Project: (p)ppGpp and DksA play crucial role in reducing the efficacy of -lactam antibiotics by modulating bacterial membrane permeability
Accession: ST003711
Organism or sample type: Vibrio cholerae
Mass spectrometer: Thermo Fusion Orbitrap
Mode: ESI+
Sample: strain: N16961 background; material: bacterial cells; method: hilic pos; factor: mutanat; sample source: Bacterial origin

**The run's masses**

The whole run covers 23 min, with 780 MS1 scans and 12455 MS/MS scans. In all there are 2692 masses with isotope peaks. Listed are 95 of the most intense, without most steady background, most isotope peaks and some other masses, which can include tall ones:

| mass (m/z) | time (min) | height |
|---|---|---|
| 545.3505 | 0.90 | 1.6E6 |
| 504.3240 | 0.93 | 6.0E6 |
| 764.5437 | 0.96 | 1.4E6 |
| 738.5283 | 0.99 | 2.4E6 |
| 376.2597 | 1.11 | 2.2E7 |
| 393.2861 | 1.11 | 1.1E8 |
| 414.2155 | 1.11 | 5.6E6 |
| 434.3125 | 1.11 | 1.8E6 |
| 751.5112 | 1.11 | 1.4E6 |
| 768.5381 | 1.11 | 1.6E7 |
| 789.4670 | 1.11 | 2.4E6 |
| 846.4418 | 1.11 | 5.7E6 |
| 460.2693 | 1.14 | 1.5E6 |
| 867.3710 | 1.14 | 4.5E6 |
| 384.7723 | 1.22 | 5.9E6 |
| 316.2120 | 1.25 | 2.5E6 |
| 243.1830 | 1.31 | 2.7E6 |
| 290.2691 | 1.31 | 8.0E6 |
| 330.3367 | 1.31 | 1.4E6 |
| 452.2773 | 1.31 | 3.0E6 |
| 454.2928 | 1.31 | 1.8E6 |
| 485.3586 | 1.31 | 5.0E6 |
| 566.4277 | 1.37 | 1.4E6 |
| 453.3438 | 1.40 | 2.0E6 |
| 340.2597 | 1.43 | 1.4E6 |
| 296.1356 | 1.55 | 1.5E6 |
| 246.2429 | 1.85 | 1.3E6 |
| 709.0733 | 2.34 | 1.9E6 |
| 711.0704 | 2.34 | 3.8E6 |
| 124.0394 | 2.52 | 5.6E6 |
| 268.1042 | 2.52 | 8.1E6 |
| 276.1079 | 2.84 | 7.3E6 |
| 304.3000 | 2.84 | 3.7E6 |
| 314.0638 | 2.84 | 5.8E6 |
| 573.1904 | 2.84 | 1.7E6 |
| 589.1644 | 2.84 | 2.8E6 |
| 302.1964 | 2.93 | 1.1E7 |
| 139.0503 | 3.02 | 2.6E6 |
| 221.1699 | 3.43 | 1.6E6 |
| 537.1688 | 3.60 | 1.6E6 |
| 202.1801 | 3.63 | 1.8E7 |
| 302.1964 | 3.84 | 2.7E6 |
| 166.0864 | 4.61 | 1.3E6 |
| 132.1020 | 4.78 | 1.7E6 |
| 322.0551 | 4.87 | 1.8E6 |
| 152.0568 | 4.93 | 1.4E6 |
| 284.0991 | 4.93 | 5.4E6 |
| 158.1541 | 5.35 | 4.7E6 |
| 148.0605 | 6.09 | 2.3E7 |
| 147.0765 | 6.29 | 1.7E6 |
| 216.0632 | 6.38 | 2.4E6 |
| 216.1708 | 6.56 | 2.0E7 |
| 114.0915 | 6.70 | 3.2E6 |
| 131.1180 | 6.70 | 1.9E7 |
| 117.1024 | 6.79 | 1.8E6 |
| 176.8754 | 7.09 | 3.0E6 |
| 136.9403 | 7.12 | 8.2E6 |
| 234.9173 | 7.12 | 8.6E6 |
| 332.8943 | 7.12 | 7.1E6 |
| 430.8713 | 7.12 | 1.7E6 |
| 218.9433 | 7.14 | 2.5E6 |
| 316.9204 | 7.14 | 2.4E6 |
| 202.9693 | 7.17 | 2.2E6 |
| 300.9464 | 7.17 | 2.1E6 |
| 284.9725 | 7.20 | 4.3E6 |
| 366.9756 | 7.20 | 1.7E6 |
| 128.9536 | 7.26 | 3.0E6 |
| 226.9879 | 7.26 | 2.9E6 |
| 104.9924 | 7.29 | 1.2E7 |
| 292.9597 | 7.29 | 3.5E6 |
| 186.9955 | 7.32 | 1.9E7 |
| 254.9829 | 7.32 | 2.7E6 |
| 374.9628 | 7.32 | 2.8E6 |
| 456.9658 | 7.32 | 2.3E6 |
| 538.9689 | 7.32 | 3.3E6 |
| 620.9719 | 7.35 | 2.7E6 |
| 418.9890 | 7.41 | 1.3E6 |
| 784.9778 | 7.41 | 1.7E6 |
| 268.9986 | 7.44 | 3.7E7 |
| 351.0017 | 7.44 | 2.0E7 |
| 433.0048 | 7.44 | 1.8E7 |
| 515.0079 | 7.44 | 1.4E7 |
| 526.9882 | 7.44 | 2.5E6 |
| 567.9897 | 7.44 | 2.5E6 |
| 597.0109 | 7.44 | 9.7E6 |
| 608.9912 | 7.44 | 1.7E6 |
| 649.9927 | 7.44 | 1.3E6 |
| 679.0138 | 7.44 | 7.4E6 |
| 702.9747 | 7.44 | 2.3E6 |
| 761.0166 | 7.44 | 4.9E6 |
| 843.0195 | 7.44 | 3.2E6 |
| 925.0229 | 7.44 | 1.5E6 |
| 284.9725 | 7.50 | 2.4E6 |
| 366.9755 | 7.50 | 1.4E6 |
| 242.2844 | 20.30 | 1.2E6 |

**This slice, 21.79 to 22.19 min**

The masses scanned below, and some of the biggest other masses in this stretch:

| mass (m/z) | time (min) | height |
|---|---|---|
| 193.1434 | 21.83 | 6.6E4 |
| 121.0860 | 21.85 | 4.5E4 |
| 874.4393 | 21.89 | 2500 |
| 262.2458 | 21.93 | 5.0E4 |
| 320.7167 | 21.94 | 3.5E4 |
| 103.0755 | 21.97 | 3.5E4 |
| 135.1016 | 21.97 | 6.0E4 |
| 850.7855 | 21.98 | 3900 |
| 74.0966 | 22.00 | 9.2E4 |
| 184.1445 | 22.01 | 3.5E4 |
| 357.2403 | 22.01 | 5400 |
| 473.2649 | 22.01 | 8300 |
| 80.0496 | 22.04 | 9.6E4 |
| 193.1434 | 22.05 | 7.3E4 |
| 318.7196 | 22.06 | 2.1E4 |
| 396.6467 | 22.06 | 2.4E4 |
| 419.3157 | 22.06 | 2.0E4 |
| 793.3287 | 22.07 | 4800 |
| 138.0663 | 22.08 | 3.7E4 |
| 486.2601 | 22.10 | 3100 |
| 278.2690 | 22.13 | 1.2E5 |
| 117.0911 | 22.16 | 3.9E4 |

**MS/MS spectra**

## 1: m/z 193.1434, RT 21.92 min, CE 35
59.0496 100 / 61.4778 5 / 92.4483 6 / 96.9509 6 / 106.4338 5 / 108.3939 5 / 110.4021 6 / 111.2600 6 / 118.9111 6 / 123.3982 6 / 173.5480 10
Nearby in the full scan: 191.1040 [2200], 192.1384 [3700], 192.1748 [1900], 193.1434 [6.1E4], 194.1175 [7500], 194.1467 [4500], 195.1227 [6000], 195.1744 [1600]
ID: The ion is C9H21O4+. Confidence 0.96.
Assigned peaks: m/z 59.0496 C3H7O+

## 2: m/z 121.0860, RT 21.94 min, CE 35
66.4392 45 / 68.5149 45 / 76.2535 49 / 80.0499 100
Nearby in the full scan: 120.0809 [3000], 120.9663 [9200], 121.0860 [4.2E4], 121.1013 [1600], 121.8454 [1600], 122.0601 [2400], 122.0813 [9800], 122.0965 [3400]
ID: The ion is C5H13O3+. This scan alone may not settle the call. Much of the strong signal is not assigned to this ion.

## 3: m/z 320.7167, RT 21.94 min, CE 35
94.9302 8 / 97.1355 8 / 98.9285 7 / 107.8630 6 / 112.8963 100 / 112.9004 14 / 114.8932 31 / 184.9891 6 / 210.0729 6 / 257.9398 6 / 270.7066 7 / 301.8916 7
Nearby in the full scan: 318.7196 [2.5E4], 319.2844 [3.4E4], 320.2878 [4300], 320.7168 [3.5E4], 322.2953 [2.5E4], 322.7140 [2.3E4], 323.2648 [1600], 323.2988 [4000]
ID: Likely inorganic or metal-containing ion. Confidence 0.80.

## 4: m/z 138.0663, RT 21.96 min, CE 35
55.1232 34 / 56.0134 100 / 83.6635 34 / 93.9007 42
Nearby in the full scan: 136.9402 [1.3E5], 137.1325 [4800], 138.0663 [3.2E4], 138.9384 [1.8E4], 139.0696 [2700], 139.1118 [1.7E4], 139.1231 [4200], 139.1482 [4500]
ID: The ion is C6H8N3O+. This scan alone may not settle the call. Much of the strong signal is not assigned to this ion.

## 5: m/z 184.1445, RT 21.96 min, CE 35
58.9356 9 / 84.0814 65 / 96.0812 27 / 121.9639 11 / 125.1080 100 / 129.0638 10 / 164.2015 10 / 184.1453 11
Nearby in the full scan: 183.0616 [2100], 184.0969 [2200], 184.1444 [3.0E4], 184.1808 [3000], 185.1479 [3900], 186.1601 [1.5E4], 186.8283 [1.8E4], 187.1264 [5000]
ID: Tentative composition C9H18N3O+. Confidence 0.82.
Assigned peaks: m/z 184.1453 C9H18N3O+ (precursor); m/z 125.1080 C7H13N2+ (C2H5NO lost); m/z 96.0812 C6H10N+ (C3H8N2O lost); m/z 84.0814 C5H10N+

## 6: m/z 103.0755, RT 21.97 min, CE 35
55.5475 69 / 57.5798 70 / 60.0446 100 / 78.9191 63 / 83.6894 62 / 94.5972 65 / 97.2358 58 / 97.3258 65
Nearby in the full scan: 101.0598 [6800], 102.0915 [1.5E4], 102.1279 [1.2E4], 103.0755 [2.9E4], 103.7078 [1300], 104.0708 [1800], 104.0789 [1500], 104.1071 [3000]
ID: The ion is C5H11O2+. This scan alone may not settle the call. Much of the strong signal is not assigned to this ion.

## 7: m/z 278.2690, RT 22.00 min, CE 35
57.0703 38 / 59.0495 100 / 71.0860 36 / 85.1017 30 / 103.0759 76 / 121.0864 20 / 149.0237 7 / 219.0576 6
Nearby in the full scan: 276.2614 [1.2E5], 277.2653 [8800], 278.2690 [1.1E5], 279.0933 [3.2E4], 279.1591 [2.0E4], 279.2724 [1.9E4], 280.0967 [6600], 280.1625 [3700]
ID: Tentatively 1-[2-(2-methoxyethoxy)ethoxy]decane, CCCCCCCCCCOCCOCCOC or a related isomer (C15H32O3, [M+NH4]+). Confidence 0.52. Class: Organooxygen compounds.
Assigned peaks: m/z 121.0864 C5H13O3+; m/z 103.0759 C5H11O2+; m/z 85.1017 C6H13+; m/z 71.0860 C5H11+; m/z 59.0495 C3H7O+; m/z 57.0703 C4H9+

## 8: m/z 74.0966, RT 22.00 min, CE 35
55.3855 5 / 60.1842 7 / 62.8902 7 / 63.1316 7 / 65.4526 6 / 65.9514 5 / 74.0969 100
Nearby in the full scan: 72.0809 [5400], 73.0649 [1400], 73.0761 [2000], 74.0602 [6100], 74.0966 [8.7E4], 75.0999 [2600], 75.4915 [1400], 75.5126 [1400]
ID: The ion is C4H12N+. This scan alone may not settle the call.

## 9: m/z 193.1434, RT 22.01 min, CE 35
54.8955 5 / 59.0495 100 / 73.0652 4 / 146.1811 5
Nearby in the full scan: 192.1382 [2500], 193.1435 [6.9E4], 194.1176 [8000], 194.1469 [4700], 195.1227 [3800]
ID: Likely formula C9H20O4 ([M+H]+, ion C9H21O4+). Confidence 0.74.
Assigned peaks: m/z 73.0652 C4H9O+; m/z 59.0495 C3H7O+

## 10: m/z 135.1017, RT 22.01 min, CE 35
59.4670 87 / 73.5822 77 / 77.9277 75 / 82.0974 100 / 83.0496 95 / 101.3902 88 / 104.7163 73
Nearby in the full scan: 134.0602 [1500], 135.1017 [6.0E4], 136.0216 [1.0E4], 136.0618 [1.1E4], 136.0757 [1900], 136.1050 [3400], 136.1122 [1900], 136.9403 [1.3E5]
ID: Likely formula C6H14O3 ([M+H]+, ion C6H15O3+). Much of the strong signal is not assigned to this ion.

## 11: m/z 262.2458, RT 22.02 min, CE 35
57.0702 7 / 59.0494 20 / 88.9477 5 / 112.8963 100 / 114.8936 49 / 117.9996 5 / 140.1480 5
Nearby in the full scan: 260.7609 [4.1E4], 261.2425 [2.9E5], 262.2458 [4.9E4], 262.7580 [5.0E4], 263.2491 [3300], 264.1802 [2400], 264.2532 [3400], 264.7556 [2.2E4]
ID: The ion is C15H33O3+. The selected precursor is its M+1 isotope peak. The spectrum may be mixed.

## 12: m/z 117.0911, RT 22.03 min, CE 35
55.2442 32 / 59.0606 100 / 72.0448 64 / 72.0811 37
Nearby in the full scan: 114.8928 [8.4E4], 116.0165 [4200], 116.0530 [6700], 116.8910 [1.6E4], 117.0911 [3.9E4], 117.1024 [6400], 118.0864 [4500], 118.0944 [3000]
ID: The ion is C6H13O2+. May be an in-source fragment. Much of the strong signal is not assigned to this ion.

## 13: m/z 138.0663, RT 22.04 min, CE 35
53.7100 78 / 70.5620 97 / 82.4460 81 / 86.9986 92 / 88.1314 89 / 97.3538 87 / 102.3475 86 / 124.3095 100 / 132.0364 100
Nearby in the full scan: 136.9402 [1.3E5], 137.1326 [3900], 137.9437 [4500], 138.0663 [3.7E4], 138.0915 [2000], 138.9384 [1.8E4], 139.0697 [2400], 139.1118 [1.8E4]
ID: The ion is C6H8N3O+. This scan alone may not settle the call. Much of the strong signal is not assigned to this ion.

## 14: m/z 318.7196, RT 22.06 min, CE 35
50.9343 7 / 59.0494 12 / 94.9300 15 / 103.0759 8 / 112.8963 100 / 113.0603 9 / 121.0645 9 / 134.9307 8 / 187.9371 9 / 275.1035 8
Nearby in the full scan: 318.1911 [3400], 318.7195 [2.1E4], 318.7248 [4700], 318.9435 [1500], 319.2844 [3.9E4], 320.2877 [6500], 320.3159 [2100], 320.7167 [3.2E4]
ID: Likely inorganic or metal-containing ion. Confidence 0.80. The spectrum may be mixed.

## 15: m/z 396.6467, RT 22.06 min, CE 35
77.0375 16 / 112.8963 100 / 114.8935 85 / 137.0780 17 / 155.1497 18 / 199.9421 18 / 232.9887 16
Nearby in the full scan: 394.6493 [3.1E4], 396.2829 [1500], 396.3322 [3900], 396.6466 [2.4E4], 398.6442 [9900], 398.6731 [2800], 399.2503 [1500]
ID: Likely inorganic or metal-containing ion. Confidence 0.65.

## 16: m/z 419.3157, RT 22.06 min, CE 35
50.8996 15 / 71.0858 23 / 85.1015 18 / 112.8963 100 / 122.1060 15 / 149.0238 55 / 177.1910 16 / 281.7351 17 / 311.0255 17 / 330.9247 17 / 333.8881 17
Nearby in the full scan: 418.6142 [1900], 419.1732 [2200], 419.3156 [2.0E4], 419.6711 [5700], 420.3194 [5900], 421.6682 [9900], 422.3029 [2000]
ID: The ion is C26H43O4+. This scan alone may not settle the call. Much of the strong signal is not assigned to this ion.

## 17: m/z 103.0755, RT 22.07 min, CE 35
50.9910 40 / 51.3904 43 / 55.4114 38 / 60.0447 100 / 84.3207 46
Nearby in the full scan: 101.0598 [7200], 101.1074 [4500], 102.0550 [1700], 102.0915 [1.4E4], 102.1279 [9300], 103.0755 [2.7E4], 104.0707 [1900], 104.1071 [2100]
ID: The ion is C5H11O2+. This scan alone may not settle the call. Much of the strong signal is not assigned to this ion.

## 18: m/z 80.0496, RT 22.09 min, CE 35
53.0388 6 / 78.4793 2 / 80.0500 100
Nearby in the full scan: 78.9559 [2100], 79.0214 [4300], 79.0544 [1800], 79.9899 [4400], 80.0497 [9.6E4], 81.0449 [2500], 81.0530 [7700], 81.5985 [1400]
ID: The ion is C5H6N+. This scan alone may not settle the call. Confidence 0.98.
Assigned peaks: m/z 80.0500 C5H6N+ (precursor); m/z 53.0388 C4H5+ (HCN lost)

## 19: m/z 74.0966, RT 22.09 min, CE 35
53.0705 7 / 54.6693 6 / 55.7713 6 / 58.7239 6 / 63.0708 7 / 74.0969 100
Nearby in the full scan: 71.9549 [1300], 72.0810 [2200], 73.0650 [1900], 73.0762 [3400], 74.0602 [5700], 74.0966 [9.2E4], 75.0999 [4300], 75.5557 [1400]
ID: The ion is C4H12N+. This scan alone may not settle the call.

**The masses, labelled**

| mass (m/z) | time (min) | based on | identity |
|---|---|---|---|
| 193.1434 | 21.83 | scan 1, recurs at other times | C9H21O4+ (perhaps background, or a peak's tail) |
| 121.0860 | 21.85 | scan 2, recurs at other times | probably C5H13O3+ (the spectrum may be mixed) (perhaps background, or a peak's tail) |
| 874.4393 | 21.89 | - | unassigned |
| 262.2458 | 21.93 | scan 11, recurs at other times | perhaps an isotope peak of C15H33O3+ (perhaps background, or a peak's tail) |
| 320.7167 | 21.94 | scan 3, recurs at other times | probably an inorganic or metal-containing ion (perhaps background, or a peak's tail) |
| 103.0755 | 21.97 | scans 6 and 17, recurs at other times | probably C5H11O2+ (the spectrum may be mixed) (perhaps background, or a peak's tail) |
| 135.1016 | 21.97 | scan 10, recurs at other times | probably C6H14O3 [M+H]+ (the spectrum may be mixed) (perhaps background, or a peak's tail) |
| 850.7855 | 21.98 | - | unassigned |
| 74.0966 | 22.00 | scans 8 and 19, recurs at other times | probably C4H12N+ (perhaps background, or a peak's tail) |
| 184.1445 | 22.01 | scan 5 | tentatively C9H18N3O+ |
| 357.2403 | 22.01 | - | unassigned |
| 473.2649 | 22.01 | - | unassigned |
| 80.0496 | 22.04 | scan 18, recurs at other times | probably C5H6N+ (perhaps background, or a peak's tail) |
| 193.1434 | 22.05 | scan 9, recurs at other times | probably C9H20O4 [M+H]+ (perhaps background, or a peak's tail) |
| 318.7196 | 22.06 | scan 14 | probably an inorganic or metal-containing ion |
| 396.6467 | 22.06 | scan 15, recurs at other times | probably an inorganic or metal-containing ion (perhaps background, or a peak's tail) |
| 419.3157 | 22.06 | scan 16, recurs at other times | probably C26H43O4+ (the spectrum may be mixed) (perhaps background, or a peak's tail) |
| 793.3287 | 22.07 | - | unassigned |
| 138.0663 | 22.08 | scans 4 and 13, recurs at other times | probably C6H8N3O+ (the spectrum may be mixed) (perhaps background, or a peak's tail) |
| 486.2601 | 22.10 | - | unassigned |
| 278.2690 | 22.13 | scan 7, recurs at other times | tentatively 1-[2-(2-methoxyethoxy)ethoxy]decane or an isomer, C15H32O3 [M+NH4]+, usually a lab contaminant (perhaps background, or a peak's tail) |
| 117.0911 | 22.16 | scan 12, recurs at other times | probably C6H13O2+ (the spectrum may be mixed) (perhaps background, or a peak's tail) |